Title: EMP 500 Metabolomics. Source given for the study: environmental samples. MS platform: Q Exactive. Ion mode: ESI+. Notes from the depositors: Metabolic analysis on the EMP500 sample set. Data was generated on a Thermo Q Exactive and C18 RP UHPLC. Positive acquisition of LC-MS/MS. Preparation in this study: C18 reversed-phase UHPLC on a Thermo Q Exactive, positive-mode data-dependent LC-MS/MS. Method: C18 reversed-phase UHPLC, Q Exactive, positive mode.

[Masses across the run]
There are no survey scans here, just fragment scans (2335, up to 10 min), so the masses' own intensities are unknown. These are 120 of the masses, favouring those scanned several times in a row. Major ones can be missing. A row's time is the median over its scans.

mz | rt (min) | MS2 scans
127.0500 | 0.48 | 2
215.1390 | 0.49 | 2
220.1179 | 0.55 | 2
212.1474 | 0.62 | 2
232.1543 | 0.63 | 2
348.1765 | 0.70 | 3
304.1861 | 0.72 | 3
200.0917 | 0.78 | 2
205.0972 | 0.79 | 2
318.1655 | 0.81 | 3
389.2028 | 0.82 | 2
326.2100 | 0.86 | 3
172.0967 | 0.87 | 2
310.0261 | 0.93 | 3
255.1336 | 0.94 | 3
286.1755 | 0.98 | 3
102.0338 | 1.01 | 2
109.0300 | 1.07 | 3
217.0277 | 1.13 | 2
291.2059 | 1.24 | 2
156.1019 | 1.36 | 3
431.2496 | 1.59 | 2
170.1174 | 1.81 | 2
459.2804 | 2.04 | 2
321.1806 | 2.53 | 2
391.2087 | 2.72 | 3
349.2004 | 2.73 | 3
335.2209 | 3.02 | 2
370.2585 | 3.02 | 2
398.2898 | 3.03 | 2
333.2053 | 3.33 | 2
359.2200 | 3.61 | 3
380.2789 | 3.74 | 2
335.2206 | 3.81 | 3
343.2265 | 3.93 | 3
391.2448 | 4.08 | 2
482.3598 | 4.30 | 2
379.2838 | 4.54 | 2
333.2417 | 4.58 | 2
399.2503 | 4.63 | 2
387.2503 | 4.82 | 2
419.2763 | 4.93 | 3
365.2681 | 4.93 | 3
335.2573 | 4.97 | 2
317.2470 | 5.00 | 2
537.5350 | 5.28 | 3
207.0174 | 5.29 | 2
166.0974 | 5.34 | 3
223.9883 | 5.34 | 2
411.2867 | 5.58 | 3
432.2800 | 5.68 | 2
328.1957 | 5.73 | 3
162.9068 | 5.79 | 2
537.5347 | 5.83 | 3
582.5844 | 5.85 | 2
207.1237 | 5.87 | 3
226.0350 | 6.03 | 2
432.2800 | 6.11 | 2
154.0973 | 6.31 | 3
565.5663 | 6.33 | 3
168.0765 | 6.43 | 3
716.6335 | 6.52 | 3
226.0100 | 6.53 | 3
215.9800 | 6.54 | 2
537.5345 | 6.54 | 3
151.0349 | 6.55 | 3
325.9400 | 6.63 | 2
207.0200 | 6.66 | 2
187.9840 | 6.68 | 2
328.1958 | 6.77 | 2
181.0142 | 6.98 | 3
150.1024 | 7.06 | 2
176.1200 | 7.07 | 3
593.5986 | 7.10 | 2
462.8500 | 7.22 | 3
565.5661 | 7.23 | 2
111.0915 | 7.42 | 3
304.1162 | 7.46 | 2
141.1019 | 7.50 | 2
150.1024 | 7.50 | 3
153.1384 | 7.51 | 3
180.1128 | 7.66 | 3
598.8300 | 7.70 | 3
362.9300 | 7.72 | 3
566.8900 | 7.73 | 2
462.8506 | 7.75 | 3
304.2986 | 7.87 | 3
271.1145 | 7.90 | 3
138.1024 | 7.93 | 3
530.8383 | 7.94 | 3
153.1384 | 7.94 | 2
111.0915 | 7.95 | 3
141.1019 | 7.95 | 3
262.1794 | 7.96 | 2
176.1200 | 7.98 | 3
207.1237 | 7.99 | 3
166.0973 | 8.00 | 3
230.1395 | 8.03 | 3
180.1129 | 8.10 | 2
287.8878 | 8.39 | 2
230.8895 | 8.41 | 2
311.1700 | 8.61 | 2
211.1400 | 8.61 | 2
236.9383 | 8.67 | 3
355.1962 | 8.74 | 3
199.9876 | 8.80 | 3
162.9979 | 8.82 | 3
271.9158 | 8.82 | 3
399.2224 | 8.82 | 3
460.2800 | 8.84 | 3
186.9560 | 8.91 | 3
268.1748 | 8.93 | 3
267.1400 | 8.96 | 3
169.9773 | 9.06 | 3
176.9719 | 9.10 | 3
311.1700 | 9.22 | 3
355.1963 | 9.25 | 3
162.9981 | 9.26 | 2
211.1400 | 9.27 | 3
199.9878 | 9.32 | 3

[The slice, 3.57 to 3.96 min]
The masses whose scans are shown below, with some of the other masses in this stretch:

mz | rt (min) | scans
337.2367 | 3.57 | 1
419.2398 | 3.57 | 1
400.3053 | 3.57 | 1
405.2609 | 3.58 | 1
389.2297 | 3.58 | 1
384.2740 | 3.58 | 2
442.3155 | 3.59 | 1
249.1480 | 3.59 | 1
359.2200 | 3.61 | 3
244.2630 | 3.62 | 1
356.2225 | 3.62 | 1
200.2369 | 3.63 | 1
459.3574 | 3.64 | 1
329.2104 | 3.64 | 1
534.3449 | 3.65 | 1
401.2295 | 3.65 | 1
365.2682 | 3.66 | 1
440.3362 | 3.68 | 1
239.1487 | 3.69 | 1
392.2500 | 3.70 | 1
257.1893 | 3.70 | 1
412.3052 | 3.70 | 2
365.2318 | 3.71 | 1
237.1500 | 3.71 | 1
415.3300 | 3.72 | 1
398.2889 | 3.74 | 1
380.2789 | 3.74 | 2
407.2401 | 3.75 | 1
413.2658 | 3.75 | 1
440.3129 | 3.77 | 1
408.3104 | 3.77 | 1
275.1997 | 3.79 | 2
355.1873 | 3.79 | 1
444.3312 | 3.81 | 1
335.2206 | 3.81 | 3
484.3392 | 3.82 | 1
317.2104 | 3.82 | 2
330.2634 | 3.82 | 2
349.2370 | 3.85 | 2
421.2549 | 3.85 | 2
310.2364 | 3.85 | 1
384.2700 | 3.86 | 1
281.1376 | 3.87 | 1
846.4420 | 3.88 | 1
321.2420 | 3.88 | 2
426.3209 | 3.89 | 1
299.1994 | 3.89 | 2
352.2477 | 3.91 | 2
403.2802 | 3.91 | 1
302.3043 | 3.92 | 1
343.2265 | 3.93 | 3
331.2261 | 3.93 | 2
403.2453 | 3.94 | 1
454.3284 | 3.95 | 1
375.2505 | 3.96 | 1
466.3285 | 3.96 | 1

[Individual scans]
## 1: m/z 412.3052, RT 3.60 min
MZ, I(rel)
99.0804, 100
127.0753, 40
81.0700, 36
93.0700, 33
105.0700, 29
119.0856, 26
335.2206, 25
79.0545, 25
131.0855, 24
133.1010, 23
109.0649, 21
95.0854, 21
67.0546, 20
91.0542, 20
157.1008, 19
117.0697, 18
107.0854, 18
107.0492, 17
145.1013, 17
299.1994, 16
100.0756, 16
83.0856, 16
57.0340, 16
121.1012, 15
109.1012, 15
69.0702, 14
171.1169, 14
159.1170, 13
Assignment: Ion formula C23H42NO5+; adduct and structure open. Confidence 1.00.
Annotated peaks:
57.0340 = C3H5O+
67.0546 = C5H7+
69.0702 = C5H9+
79.0545 = C6H7+
81.0700 = C6H9+
83.0856 = C6H11+
91.0542 = C7H7+
93.0700 = C7H9+
95.0854 = C7H11+
99.0804 = C6H11O+
105.0700 = C8H9+
107.0492 = C7H7O+
107.0854 = C8H11+
109.0649 = C7H9O+
109.1012 = C8H13+
117.0697 = C9H9+
119.0856 = C9H11+
121.1012 = C9H13+
127.0753 = C7H11O2+
131.0855 = C10H11+
133.1010 = C10H13+
145.1013 = C11H13+
157.1008 = C12H13+
159.1170 = C12H15+
171.1169 = C13H15+
299.1994 = C20H27O2+
335.2206 = C20H31O4+

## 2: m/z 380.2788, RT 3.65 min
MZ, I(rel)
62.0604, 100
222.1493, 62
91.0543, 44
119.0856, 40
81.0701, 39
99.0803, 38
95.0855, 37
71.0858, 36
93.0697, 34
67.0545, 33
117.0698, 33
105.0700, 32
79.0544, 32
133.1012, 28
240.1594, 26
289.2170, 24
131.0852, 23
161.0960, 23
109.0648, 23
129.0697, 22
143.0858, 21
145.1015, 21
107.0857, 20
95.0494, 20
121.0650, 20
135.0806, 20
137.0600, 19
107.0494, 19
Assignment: Ion formula C22H38NO4+; adduct and structure open. Confidence 1.00.
Annotated peaks:
62.0604 = C2H8NO+
67.0545 = C5H7+
71.0858 = C5H11+
79.0544 = C6H7+
81.0701 = C6H9+
91.0543 = C7H7+
93.0697 = C7H9+
95.0494 = C6H7O+
95.0855 = C7H11+
99.0803 = C6H11O+
105.0700 = C8H9+
107.0494 = C7H7O+
107.0857 = C8H11+
109.0648 = C7H9O+
117.0698 = C9H9+
119.0856 = C9H11+
121.0650 = C8H9O+
129.0697 = C10H9+
131.0852 = C10H11+
133.1012 = C10H13+
135.0806 = C9H11O+
137.0600 = C8H9O2+
143.0858 = C11H11+
145.1015 = C11H13+
161.0960 = C11H13O+
222.1493 = C13H20NO2+
240.1594 = C13H22NO3+
289.2170 = C19H29O2+ loss of C3H9NO2

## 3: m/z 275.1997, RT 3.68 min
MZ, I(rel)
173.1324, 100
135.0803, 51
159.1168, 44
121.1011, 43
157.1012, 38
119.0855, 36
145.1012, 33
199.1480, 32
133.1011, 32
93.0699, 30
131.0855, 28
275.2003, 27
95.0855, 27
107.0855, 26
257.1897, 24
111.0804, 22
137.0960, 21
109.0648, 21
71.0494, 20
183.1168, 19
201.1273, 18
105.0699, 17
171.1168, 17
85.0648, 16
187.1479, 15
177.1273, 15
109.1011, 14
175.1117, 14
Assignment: Ion formula C18H27O2+; adduct and structure open. Confidence 1.00. Class: Prenol lipids.
Annotated peaks:
71.0494 = C4H7O+
85.0648 = C5H9O+
93.0699 = C7H9+
95.0855 = C7H11+
105.0699 = C8H9+
107.0855 = C8H11+
109.0648 = C7H9O+
109.1011 = C8H13+
111.0804 = C7H11O+
119.0855 = C9H11+
121.1011 = C9H13+
131.0855 = C10H11+
133.1011 = C10H13+
135.0803 = C9H11O+
137.0960 = C9H13O+
145.1012 = C11H13+
157.1012 = C12H13+
159.1168 = C12H15+
171.1168 = C13H15+
173.1324 = C13H17+
175.1117 = C12H15O+
177.1273 = C12H17O+ loss of C6H10O
187.1479 = C14H19+ loss of C4H8O2
199.1480 = C15H19+ loss of C3H8O2
201.1273 = C14H17O+ loss of C4H10O
257.1897 = C18H25O+ loss of H2O
275.2003 = C18H27O2+ precursor

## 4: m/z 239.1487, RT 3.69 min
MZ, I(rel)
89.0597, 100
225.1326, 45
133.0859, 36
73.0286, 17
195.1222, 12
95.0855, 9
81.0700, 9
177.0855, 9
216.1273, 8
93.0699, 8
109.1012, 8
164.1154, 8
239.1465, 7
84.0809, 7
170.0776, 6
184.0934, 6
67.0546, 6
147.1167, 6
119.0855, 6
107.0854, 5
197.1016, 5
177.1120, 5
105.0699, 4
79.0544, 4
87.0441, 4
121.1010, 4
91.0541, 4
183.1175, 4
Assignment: [M+H]+ of C10H22O6, probably pentaethylene glycol, OCCOCCOCCOCCOCCO. Confidence 0.76.
Possible structures for C10H22O6 [M+H]+ (probability):
0.76 pentaethylene glycol, OCCOCCOCCOCCOCCO
0.24 something else
Annotated peaks:
67.0546 = C5H7+
73.0286 = C3H5O2+
79.0544 = C6H7+
81.0700 = C6H9+
87.0441 = C4H7O2+
89.0597 = C4H9O2+
91.0541 = C7H7+
93.0699 = C7H9+
95.0855 = C7H11+
105.0699 = C8H9+
107.0854 = C8H11+
109.1012 = C8H13+
119.0855 = C9H11+
121.1010 = C9H13+
133.0859 = C6H13O3+
177.1120 = C8H17O4+ loss of C2H6O2
195.1222 = C8H19O5+ loss of C2H4O
197.1016 = C7H17O6+ loss of C3H6
225.1326 = C9H21O6+ loss of CH2
239.1465 = C10H23O6+ precursor

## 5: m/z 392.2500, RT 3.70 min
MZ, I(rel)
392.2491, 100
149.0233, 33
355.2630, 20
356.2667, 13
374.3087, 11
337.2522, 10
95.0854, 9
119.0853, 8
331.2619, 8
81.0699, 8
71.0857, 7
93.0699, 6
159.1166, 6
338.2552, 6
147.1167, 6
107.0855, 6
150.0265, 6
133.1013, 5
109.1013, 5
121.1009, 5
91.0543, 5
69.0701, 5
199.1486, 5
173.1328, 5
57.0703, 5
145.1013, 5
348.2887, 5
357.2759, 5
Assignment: By mass alone: 173.1328 C13H17+, 159.1166 C12H15+, 147.1167 C11H15+, 145.1013 C11H13+, 133.1013 C10H13+, 121.1009 C9H13+, 119.0853 C9H11+, 109.1013 C8H13+, 107.0855 C8H11+, 95.0854 C7H11+, 93.0699 C7H9+, 91.0543 C7H7+, 81.0699 C6H9+, 71.0857 C5H11+, 69.0701 C5H9+, 57.0703 C4H9+.

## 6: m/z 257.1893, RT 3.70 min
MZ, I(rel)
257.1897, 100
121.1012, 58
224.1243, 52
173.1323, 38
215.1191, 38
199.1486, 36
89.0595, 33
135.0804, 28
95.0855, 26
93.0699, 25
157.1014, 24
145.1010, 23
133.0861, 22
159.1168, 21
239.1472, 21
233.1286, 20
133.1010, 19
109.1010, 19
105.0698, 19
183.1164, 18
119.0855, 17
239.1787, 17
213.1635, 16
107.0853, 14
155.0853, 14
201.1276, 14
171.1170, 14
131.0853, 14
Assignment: Ion formula C18H25O+; adduct and structure open. Confidence 1.00. Class: Prenol lipids.
Annotated peaks:
93.0699 = C7H9+
95.0855 = C7H11+
105.0698 = C8H9+
107.0853 = C8H11+
109.1010 = C8H13+
119.0855 = C9H11+
121.1012 = C9H13+
131.0853 = C10H11+
133.1010 = C10H13+
135.0804 = C9H11O+
145.1010 = C11H13+
155.0853 = C12H11+
157.1014 = C12H13+
159.1168 = C12H15+ loss of C6H10O
171.1170 = C13H15+ loss of C5H10O
173.1323 = C13H17+ loss of C5H8O
183.1164 = C14H15+ loss of C4H10O
199.1486 = C15H19+ loss of C3H6O
201.1276 = C14H17O+ loss of C4H8
213.1635 = C16H21+ loss of C2H4O
239.1787 = C18H23+ loss of H2O
257.1897 = C18H25O+ precursor

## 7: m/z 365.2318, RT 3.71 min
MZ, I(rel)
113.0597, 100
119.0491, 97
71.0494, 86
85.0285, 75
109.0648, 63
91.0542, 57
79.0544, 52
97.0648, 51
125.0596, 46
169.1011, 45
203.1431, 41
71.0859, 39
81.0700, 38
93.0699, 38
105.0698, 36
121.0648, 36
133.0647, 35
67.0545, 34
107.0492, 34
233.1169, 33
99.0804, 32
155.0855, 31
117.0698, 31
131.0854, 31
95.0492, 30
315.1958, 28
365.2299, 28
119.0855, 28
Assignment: Ion formula C21H33O5+; adduct and structure open. Confidence 0.99.
Annotated peaks:
67.0545 = C5H7+
71.0494 = C4H7O+
71.0859 = C5H11+
79.0544 = C6H7+
81.0700 = C6H9+
85.0285 = C4H5O2+
91.0542 = C7H7+
93.0699 = C7H9+
95.0492 = C6H7O+
97.0648 = C6H9O+
99.0804 = C6H11O+
105.0698 = C8H9+
107.0492 = C7H7O+
109.0648 = C7H9O+
113.0597 = C6H9O2+
117.0698 = C9H9+
119.0491 = C8H7O+
119.0855 = C9H11+
121.0648 = C8H9O+
125.0596 = C7H9O2+
131.0854 = C10H11+
133.0647 = C9H9O+
155.0855 = C12H11+
169.1011 = C13H13+
203.1431 = C14H19O+
233.1169 = C14H17O3+
315.1958 = C20H27O3+
365.2299 = C21H33O5+ precursor

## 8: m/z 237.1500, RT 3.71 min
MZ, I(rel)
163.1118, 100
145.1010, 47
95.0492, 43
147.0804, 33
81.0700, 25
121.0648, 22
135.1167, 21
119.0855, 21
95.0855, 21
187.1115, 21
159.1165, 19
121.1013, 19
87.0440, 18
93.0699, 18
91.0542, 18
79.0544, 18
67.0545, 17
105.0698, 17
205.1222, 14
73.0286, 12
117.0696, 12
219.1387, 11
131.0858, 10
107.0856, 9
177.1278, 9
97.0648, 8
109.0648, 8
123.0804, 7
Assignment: Losses from the precursor: H2O to 219.1387. By mass alone: 163.1118 C11H15O+, 159.1165 C12H15+, 145.1010 C11H13+, 135.1167 C10H15+, 131.0858 C10H11+, 123.0804 C8H11O+, 121.1013 C9H13+, 121.0648 C8H9O+, 119.0855 C9H11+, 117.0696 C9H9+, 109.0648 C7H9O+, 107.0856 C8H11+, 105.0698 C8H9+, 97.0648 C6H9O+, 95.0855 C7H11+, 95.0492 C6H7O+, 93.0699 C7H9+, 91.0542 C7H7+, 87.0440 C4H7O2+, 81.0700 C6H9+, 79.0544 C6H7+, 73.0286 C3H5O2+, 67.0545 C5H7+.

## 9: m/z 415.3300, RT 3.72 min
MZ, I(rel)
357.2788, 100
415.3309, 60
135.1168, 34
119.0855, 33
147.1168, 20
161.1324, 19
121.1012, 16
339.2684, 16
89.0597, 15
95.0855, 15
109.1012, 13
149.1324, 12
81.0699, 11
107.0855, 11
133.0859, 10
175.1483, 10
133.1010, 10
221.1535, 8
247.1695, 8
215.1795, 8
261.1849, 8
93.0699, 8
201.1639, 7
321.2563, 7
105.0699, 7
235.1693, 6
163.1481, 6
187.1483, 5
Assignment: Ion formula probably C26H43N2O2+. A better scan would help confirm this. Confidence 0.77.
Annotated peaks:
81.0699 = C6H9+
93.0699 = C7H9+
95.0855 = C7H11+
105.0699 = C8H9+
107.0855 = C8H11+
109.1012 = C8H13+
119.0855 = C9H11+
121.1012 = C9H13+
133.1010 = C10H13+
135.1168 = C10H15+
147.1168 = C11H15+
149.1324 = C11H17+
161.1324 = C12H17+
163.1481 = C12H19+
175.1483 = C13H19+
187.1483 = C14H19+
201.1639 = C15H21+
215.1795 = C16H23+
221.1535 = C14H21O2+
235.1693 = C15H23O2+
247.1695 = C16H23O2+
261.1849 = C17H25O2+
321.2563 = C24H33+
339.2684 = C24H35O+ loss of C2H8N2O
357.2788 = C24H37O2+ loss of C2H6N2
415.3309 = C26H43N2O2+ precursor

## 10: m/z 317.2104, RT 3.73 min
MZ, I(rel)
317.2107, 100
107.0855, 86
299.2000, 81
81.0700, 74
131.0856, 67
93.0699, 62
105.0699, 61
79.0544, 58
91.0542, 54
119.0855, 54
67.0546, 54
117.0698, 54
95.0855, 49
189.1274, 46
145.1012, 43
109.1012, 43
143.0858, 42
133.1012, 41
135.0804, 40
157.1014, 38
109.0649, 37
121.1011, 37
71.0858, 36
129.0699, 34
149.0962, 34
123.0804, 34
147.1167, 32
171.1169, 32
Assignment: Ion formula C20H29O3+; adduct and structure open. Confidence 1.00.
Possible structures for C20H28O3 [M+H]+ (probability):
0.07 CC(C)c1ccc2c(c1)C(O)CC1C(C)(C(=O)O)CCCC21C
0.93 something else
Annotated peaks:
67.0546 = C5H7+
71.0858 = C5H11+
79.0544 = C6H7+
81.0700 = C6H9+
91.0542 = C7H7+
93.0699 = C7H9+
95.0855 = C7H11+
105.0699 = C8H9+
107.0855 = C8H11+
109.0649 = C7H9O+
109.1012 = C8H13+
117.0698 = C9H9+
119.0855 = C9H11+
121.1011 = C9H13+
123.0804 = C8H11O+
129.0699 = C10H9+
131.0856 = C10H11+
133.1012 = C10H13+
135.0804 = C9H11O+
143.0858 = C11H11+
145.1012 = C11H13+
147.1167 = C11H15+
149.0962 = C10H13O+
157.1014 = C12H13+
171.1169 = C13H15+
189.1274 = C13H17O+
299.2000 = C20H27O2+ loss of H2O
317.2107 = C20H29O3+ precursor

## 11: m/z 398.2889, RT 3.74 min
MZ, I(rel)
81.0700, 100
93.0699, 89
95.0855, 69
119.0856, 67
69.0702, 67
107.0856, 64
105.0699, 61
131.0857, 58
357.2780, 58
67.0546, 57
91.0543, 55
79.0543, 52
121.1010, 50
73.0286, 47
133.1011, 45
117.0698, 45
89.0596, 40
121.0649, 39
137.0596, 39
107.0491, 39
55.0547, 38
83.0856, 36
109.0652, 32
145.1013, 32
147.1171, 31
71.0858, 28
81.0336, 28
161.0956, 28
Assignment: Likely formula C22H36O5 ([M+NH4]+, ion C22H40NO5+). Confidence 0.92.
Annotated peaks:
55.0547 = C4H7+
67.0546 = C5H7+
69.0702 = C5H9+
71.0858 = C5H11+
73.0286 = C3H5O2+
79.0543 = C6H7+
81.0336 = C5H5O+
81.0700 = C6H9+
83.0856 = C6H11+
91.0543 = C7H7+
93.0699 = C7H9+
95.0855 = C7H11+
105.0699 = C8H9+
107.0491 = C7H7O+
107.0856 = C8H11+
109.0652 = C7H9O+
117.0698 = C9H9+
119.0856 = C9H11+
121.0649 = C8H9O+
121.1010 = C9H13+
131.0857 = C10H11+
133.1011 = C10H13+
137.0596 = C8H9O2+
145.1013 = C11H13+
147.1171 = C11H15+
161.0956 = C11H13O+

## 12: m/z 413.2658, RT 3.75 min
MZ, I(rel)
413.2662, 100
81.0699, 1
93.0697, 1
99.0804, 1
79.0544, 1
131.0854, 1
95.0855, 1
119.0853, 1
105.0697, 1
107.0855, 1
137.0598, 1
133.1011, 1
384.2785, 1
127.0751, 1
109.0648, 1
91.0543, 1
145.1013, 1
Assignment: Likely formula C24H38O4 ([M+Na]+, ion C24H38NaO4+). Confidence 0.91.
Possible structures for C24H38O4 [M+Na]+ (probability):
0.25 Apocholic acid, CC(CCC(=O)O)C1CCC2=C3CCC4CC(O)CCC4(C)C3CC(O)C21C
0.07 3a,7k-chenodeoxy-cholic-acid, CC(CCC(=O)O)C1CCC2C3C(=O)CC4CC(O)CCC4(C)C3CCC12C
0.68 something else
Annotated peaks:
79.0544 = C6H7+
81.0699 = C6H9+
91.0543 = C7H7+
93.0697 = C7H9+
95.0855 = C7H11+
99.0804 = C6H11O+
105.0697 = C8H9+
107.0855 = C8H11+
109.0648 = C7H9O+
119.0853 = C9H11+
127.0751 = C7H11O2+
131.0854 = C10H11+
133.1011 = C10H13+
137.0598 = C8H9O2+
145.1013 = C11H13+
413.2662 = C24H38NaO4+ precursor

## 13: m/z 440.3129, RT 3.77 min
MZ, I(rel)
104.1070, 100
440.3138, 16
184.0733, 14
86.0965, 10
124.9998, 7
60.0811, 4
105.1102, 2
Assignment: Likely formula C21H46NO6P ([M+H]+, ion C21H47NO6P+). Confidence 0.98. Class: Glycerophospholipids.
Annotated peaks:
86.0965 = C5H12N+
104.1070 = C5H14NO+
124.9998 = C2H6O4P+
184.0733 = C5H15NO4P+
440.3138 = C21H47NO6P+ precursor

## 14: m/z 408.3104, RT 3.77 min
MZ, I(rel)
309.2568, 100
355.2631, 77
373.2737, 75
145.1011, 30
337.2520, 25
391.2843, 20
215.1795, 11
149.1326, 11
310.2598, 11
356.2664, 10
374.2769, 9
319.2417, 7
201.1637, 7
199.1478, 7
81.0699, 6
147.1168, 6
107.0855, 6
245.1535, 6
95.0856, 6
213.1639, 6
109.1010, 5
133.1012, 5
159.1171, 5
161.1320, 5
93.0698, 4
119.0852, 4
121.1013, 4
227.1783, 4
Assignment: Elutes with scan 12, and together they fit one molecule, C24H38O4, as [M+Na]+ there and [M+NH4]+ here. Formula C24H38O4, ion [M+NH4]+. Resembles 12-Ketolithocholic acid (CC(CCC(=O)O)C1CCC2C3CCC4CC(O)CCC4(C)C3CC(=O)C12C) but not peak for peak; possibly an isomer. Class: Lipids and lipid-like molecules > Steroids and steroid derivatives.
Annotated peaks:
81.0699 = C6H9+
93.0698 = C7H9+
95.0856 = C7H11+
107.0855 = C8H11+
109.1010 = C8H13+
119.0852 = C9H11+
121.1013 = C9H13+
133.1012 = C10H13+
145.1011 = C11H13+
147.1168 = C11H15+
149.1326 = C11H17+
159.1171 = C12H15+
161.1320 = C12H17+
199.1478 = C15H19+
201.1637 = C15H21+
213.1639 = C16H21+
215.1795 = C16H23+
309.2568 = C23H33+
337.2520 = C24H33O+
355.2631 = C24H35O2+ loss of 2 H2O + NH3
373.2737 = C24H37O3+ loss of H2O + NH3
391.2843 = C24H39O4+ loss of NH3

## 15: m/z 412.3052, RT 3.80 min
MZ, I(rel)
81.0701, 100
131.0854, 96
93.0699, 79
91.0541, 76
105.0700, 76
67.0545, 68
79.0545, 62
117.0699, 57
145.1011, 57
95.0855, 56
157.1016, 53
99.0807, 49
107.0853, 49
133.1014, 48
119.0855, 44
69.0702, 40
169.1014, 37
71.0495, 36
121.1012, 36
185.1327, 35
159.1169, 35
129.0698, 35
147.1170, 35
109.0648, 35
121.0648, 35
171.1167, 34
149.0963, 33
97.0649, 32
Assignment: Level 3: related to the [M+NH4]+ ion of Limaprost, CCCCC(C)CC(O)C=CC1C(O)CC(=O)C1CCCCC=CC(=O)O, with +CH2 (+14.0157 Da). 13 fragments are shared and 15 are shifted. Ion C23H42NO5+, neutral C23H38O5. The link is tentative.
Annotated peaks:
67.0545 = C5H7+
69.0702 = C5H9+
79.0545 = C6H7+
81.0701 = C6H9+
91.0541 = C7H7+
93.0699 = C7H9+
95.0855 = C7H11+
105.0700 = C8H9+
107.0853 = C8H11+
109.0648 = C7H9O+
117.0699 = C9H9+
119.0855 = C9H11+
121.0648 = C8H9O+
121.1012 = C9H13+
129.0698 = C10H9+
131.0854 = C10H11+
133.1014 = C10H13+
145.1011 = C11H13+
147.1170 = C11H15+
157.1016 = C12H13+
159.1169 = C12H15+
169.1014 = C13H13+
171.1167 = C13H15+

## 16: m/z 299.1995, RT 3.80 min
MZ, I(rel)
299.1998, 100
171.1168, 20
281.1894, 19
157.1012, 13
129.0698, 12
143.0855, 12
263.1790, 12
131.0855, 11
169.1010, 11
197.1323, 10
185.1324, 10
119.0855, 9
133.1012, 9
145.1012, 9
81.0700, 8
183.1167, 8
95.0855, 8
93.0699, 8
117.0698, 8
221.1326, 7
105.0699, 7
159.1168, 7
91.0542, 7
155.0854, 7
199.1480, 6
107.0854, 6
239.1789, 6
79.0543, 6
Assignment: Ion formula C20H27O2+; adduct and structure open. Confidence 1.00.
Annotated peaks:
79.0543 = C6H7+
81.0700 = C6H9+
91.0542 = C7H7+
93.0699 = C7H9+
95.0855 = C7H11+
105.0699 = C8H9+
107.0854 = C8H11+
117.0698 = C9H9+
119.0855 = C9H11+
129.0698 = C10H9+
131.0855 = C10H11+
133.1012 = C10H13+
143.0855 = C11H11+
145.1012 = C11H13+
155.0854 = C12H11+
157.1012 = C12H13+
159.1168 = C12H15+
169.1010 = C13H13+
171.1168 = C13H15+
183.1167 = C14H15+
185.1324 = C14H17+
197.1323 = C15H17+
199.1480 = C15H19+
221.1326 = C17H17+
239.1789 = C18H23+ loss of C2H4O2
263.1790 = C20H23+ loss of 2 H2O
281.1894 = C20H25O+ loss of H2O
299.1998 = C20H27O2+ precursor

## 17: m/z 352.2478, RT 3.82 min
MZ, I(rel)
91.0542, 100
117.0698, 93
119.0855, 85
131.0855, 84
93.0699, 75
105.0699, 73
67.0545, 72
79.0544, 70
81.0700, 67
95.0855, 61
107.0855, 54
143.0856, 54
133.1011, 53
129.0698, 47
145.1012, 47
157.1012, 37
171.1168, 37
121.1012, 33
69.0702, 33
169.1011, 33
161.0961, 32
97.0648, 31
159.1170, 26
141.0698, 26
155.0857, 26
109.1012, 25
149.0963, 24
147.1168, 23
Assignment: Likely formula C20H30O4 ([M+NH4]+, ion C20H34NO4+). Confidence 0.98.
Annotated peaks:
67.0545 = C5H7+
69.0702 = C5H9+
79.0544 = C6H7+
81.0700 = C6H9+
91.0542 = C7H7+
93.0699 = C7H9+
95.0855 = C7H11+
97.0648 = C6H9O+
105.0699 = C8H9+
107.0855 = C8H11+
109.1012 = C8H13+
117.0698 = C9H9+
119.0855 = C9H11+
121.1012 = C9H13+
129.0698 = C10H9+
131.0855 = C10H11+
133.1011 = C10H13+
141.0698 = C11H9+
143.0856 = C11H11+
145.1012 = C11H13+
147.1168 = C11H15+
149.0963 = C10H13O+
155.0857 = C12H11+
157.1012 = C12H13+
159.1170 = C12H15+
161.0961 = C11H13O+
169.1011 = C13H13+
171.1168 = C13H15+

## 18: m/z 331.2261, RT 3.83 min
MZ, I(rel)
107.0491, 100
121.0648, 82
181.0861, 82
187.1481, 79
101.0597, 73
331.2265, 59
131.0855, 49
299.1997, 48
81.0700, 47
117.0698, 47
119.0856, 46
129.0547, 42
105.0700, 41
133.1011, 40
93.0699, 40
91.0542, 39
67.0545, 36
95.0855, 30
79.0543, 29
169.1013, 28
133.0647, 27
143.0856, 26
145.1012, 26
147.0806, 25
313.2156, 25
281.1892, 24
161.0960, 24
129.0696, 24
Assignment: Ion formula C21H31O3+; adduct and structure open. Confidence 1.00.
Annotated peaks:
67.0545 = C5H7+
79.0543 = C6H7+
81.0700 = C6H9+
91.0542 = C7H7+
93.0699 = C7H9+
95.0855 = C7H11+
101.0597 = C5H9O2+
105.0700 = C8H9+
107.0491 = C7H7O+
117.0698 = C9H9+
119.0856 = C9H11+
121.0648 = C8H9O+
129.0547 = C6H9O3+
129.0696 = C10H9+
131.0855 = C10H11+
133.0647 = C9H9O+
133.1011 = C10H13+
143.0856 = C11H11+
145.1012 = C11H13+
147.0806 = C10H11O+
161.0960 = C11H13O+
169.1013 = C13H13+
181.0861 = C10H13O3+
187.1481 = C14H19+
281.1892 = C20H25O+
299.1997 = C20H27O2+ loss of CH4O
313.2156 = C21H29O2+ loss of H2O
331.2265 = C21H31O3+ precursor

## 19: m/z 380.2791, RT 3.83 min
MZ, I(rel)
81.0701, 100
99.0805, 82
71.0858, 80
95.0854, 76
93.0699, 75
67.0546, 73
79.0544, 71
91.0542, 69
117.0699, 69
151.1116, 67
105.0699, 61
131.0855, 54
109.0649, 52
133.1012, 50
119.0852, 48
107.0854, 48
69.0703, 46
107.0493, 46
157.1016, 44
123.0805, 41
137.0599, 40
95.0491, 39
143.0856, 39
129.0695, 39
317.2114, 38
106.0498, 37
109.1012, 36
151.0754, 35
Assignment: Ion formula C22H38NO4+; adduct and structure open. Confidence 0.99.
Annotated peaks:
67.0546 = C5H7+
69.0703 = C5H9+
71.0858 = C5H11+
79.0544 = C6H7+
81.0701 = C6H9+
91.0542 = C7H7+
93.0699 = C7H9+
95.0491 = C6H7O+
95.0854 = C7H11+
99.0805 = C6H11O+
105.0699 = C8H9+
107.0493 = C7H7O+
107.0854 = C8H11+
109.0649 = C7H9O+
109.1012 = C8H13+
117.0699 = C9H9+
119.0852 = C9H11+
123.0805 = C8H11O+
129.0695 = C10H9+
131.0855 = C10H11+
133.1012 = C10H13+
137.0599 = C8H9O2+
143.0856 = C11H11+
151.0754 = C9H11O2+
151.1116 = C10H15O+
157.1016 = C12H13+
317.2114 = C20H29O3+

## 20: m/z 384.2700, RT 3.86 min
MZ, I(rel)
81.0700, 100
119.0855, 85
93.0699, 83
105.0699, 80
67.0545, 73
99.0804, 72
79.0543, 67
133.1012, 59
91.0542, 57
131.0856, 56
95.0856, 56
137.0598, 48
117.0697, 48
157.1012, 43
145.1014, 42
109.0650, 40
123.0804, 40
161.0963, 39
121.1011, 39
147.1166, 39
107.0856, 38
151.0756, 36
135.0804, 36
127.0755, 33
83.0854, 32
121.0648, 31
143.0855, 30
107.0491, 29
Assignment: Ion formula probably C19H39NNaO5+. Another ion of the same compound would help confirm this. Confidence 0.65.
Annotated peaks:
67.0545 = C5H7+
79.0543 = C6H7+
81.0700 = C6H9+
83.0854 = C6H11+
91.0542 = C7H7+
93.0699 = C7H9+
95.0856 = C7H11+
99.0804 = C6H11O+
105.0699 = C8H9+
107.0491 = C7H7O+
107.0856 = C8H11+
109.0650 = C7H9O+
117.0697 = C9H9+
119.0855 = C9H11+
121.0648 = C8H9O+
121.1011 = C9H13+
123.0804 = C8H11O+
127.0755 = C7H11O2+
131.0856 = C10H11+
133.1012 = C10H13+
135.0804 = C9H11O+
137.0598 = C8H9O2+
143.0855 = C11H11+
145.1014 = C11H13+
147.1166 = C11H15+
151.0756 = C9H11O2+
157.1012 = C12H13+
161.0963 = C11H13O+

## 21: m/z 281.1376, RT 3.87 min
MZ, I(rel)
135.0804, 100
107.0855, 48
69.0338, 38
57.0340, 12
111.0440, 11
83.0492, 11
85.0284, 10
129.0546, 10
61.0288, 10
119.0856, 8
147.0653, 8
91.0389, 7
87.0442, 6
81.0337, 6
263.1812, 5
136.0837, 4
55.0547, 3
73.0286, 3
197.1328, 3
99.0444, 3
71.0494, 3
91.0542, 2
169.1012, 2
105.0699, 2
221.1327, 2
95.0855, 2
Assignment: Ion formula C15H21O5+; adduct and structure open. Confidence 1.00.
Possible structures for C15H22O6 [M+H-H2O]+ (probability):
0.27 Cc1ccc(C2OC(CO)C(O)C(C(O)CO)O2)cc1C
0.09 Cc1ccc(C2OCC(O)C(C(O)C(O)CO)O2)cc1C
0.07 Cc1ccc(C2OCC(O)C(C(O)C(O)CO)O2)c(C)c1
0.57 something else
Annotated peaks:
57.0340 = C3H5O+
61.0288 = C2H5O2+
69.0338 = C4H5O+
81.0337 = C5H5O+
83.0492 = C5H7O+
85.0284 = C4H5O2+
87.0442 = C4H7O2+
91.0389 = C3H7O3+
107.0855 = C8H11+
111.0440 = C6H7O2+
119.0856 = C9H11+
129.0546 = C6H9O3+
135.0804 = C9H11O+
147.0653 = C6H11O4+

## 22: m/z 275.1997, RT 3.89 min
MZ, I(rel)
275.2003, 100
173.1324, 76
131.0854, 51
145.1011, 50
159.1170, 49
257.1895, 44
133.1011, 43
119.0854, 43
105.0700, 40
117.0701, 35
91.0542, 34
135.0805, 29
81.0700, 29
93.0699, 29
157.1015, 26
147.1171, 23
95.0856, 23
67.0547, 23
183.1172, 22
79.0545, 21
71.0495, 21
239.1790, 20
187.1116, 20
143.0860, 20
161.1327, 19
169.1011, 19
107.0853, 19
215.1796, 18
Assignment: Ion formula C18H27O2+; adduct and structure open. Confidence 1.00. Class: Prenol lipids.
Annotated peaks:
67.0547 = C5H7+
71.0495 = C4H7O+
79.0545 = C6H7+
81.0700 = C6H9+
91.0542 = C7H7+
93.0699 = C7H9+
95.0856 = C7H11+
105.0700 = C8H9+
107.0853 = C8H11+
117.0701 = C9H9+
119.0854 = C9H11+
131.0854 = C10H11+
133.1011 = C10H13+
135.0805 = C9H11O+
143.0860 = C11H11+
145.1011 = C11H13+
147.1171 = C11H15+
157.1015 = C12H13+
159.1170 = C12H15+
161.1327 = C12H17+
173.1324 = C13H17+
187.1116 = C13H15O+ loss of C5H12O
215.1796 = C16H23+ loss of C2H4O2
239.1790 = C18H23+ loss of 2 H2O
257.1895 = C18H25O+ loss of H2O
275.2003 = C18H27O2+ precursor

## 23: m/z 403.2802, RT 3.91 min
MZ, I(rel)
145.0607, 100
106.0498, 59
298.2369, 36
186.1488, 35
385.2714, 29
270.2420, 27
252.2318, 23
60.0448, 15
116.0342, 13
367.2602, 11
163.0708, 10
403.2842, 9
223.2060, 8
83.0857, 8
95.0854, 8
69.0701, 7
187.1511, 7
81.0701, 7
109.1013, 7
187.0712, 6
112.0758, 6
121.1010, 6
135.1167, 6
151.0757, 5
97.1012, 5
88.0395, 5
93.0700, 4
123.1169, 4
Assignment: Likely formula C20H38N2O6 ([M+H]+, ion C20H39N2O6+). Confidence 0.97. Class: Carboxylic acids and derivatives.
Possible structures for C20H38N2O6 [M+H]+ (probability):
0.12 CC(C)CCCCCCCCCC(O)CC(=O)NCC(=O)NC(CO)C(=O)O (in silico)
0.06 CCCCCCCCCCCCC(O)CC(=O)NCC(=O)NC(CO)C(=O)O (in silico)
0.82 something else
Annotated peaks:
60.0448 = C2H6NO+
69.0701 = C5H9+
81.0701 = C6H9+
83.0857 = C6H11+
88.0395 = C3H6NO2+
93.0700 = C7H9+
95.0854 = C7H11+
97.1012 = C7H13+
106.0498 = C3H8NO3+
109.1013 = C8H13+
112.0758 = C6H10NO+
116.0342 = C4H6NO3+
121.1010 = C9H13+
123.1169 = C9H15+
135.1167 = C10H15+
145.0607 = C5H9N2O3+
151.0757 = C9H11O2+
163.0708 = C5H11N2O4+
186.1488 = C10H20NO2+
187.0712 = C7H11N2O4+
223.2060 = C15H27O+
252.2318 = C16H30NO+
270.2420 = C16H32NO2+
298.2369 = C17H32NO3+
367.2602 = C20H35N2O4+ loss of 2 H2O
385.2714 = C20H37N2O5+ loss of H2O
403.2842 = C20H39N2O6+ precursor

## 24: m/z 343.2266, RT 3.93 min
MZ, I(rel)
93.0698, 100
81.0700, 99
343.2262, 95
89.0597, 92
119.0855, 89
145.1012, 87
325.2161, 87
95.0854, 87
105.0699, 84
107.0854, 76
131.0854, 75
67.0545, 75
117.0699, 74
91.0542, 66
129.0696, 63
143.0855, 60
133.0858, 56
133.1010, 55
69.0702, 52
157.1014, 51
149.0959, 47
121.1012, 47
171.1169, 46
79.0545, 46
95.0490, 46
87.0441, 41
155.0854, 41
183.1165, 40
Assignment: Ion formula C22H31O3+; adduct and structure open. Confidence 1.00.
Annotated peaks:
67.0545 = C5H7+
69.0702 = C5H9+
79.0545 = C6H7+
81.0700 = C6H9+
87.0441 = C4H7O2+
91.0542 = C7H7+
93.0698 = C7H9+
95.0490 = C6H7O+
95.0854 = C7H11+
105.0699 = C8H9+
107.0854 = C8H11+
117.0699 = C9H9+
119.0855 = C9H11+
121.1012 = C9H13+
129.0696 = C10H9+
131.0854 = C10H11+
133.1010 = C10H13+
143.0855 = C11H11+
145.1012 = C11H13+
149.0959 = C10H13O+
155.0854 = C12H11+
157.1014 = C12H13+
171.1169 = C13H15+
183.1165 = C14H15+
325.2161 = C22H29O2+ loss of H2O
343.2262 = C22H31O3+ precursor

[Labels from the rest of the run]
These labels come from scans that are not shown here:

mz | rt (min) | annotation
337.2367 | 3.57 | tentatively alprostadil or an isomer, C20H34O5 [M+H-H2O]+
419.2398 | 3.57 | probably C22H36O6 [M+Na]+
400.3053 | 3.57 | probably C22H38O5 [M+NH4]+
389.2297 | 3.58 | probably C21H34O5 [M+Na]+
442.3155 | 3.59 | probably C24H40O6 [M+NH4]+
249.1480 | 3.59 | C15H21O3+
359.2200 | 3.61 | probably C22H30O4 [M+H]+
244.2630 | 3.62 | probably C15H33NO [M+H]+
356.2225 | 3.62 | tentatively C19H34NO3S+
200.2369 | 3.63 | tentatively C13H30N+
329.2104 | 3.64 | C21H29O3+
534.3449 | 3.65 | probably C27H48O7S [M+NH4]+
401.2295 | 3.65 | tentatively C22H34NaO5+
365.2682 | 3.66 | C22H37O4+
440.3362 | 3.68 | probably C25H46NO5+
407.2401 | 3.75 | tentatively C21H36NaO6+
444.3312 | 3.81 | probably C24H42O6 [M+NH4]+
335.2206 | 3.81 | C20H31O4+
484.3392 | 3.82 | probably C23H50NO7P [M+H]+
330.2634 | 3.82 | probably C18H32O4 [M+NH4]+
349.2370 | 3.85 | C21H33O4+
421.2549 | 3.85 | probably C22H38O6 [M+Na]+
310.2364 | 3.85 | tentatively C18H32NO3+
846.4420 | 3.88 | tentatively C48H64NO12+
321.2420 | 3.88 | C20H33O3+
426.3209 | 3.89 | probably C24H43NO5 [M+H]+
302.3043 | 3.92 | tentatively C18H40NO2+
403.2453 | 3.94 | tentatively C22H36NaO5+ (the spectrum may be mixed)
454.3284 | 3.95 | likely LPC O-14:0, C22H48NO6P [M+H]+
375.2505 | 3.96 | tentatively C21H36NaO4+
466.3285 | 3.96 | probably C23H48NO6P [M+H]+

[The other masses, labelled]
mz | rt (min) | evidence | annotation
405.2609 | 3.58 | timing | probably [M+Na]+ of the molecule that gives 400.3053 (C22H38O5)
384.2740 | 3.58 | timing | probably [M+NH4]+ of the molecule that gives 389.2297 (C21H34O5)
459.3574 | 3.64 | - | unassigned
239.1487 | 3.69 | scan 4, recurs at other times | likely pentaethylene glycol, C10H22O6 [M+H]+, usually a lab contaminant (perhaps background, or a peak's tail)
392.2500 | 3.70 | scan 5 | unassigned
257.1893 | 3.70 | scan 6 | C18H25O+
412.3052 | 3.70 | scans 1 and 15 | probably C23H38O5 [M+NH4]+
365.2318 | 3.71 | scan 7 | C21H33O5+
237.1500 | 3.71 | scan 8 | unassigned
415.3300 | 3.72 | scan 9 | tentatively C26H43N2O2+
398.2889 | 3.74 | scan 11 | probably C22H36O5 [M+NH4]+
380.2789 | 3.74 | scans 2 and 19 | C22H38NO4+
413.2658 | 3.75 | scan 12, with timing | probably [M+Na]+ of the molecule that gives 408.3104 (tentatively 12-Ketolithocholic acid or an isomer)
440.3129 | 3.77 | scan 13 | probably C21H46NO6P [M+H]+
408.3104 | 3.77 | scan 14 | tentatively 12-Ketolithocholic acid or an isomer, C24H38O4 [M+NH4]+
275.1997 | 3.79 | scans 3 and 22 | C18H27O2+
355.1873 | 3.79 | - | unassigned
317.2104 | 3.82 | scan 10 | C20H29O3+
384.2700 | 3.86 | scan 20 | tentatively C19H39NNaO5+
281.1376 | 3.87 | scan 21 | C15H21O5+
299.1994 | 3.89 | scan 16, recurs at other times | C20H27O2+ (perhaps background, or a peak's tail)
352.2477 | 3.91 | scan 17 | probably C20H30O4 [M+NH4]+
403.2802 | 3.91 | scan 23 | probably C20H38N2O6 [M+H]+
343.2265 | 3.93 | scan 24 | C22H31O3+
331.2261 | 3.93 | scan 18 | C21H31O3+

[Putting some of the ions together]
- At 3.57 min, 2 masses probably come from one molecule, C22H38O5: 400.3053 [M+NH4]+ and 405.2609 [M+Na]+.
- At 3.58 min, 2 masses probably come from one molecule, C21H34O5: 389.2297 [M+Na]+ and 384.2740 [M+NH4]+.
- At 3.77 min, 2 masses probably come from one molecule, tentatively 12-Ketolithocholic acid or an isomer (C24H38O4): 408.3104 [M+NH4]+ and 413.2658 [M+Na]+.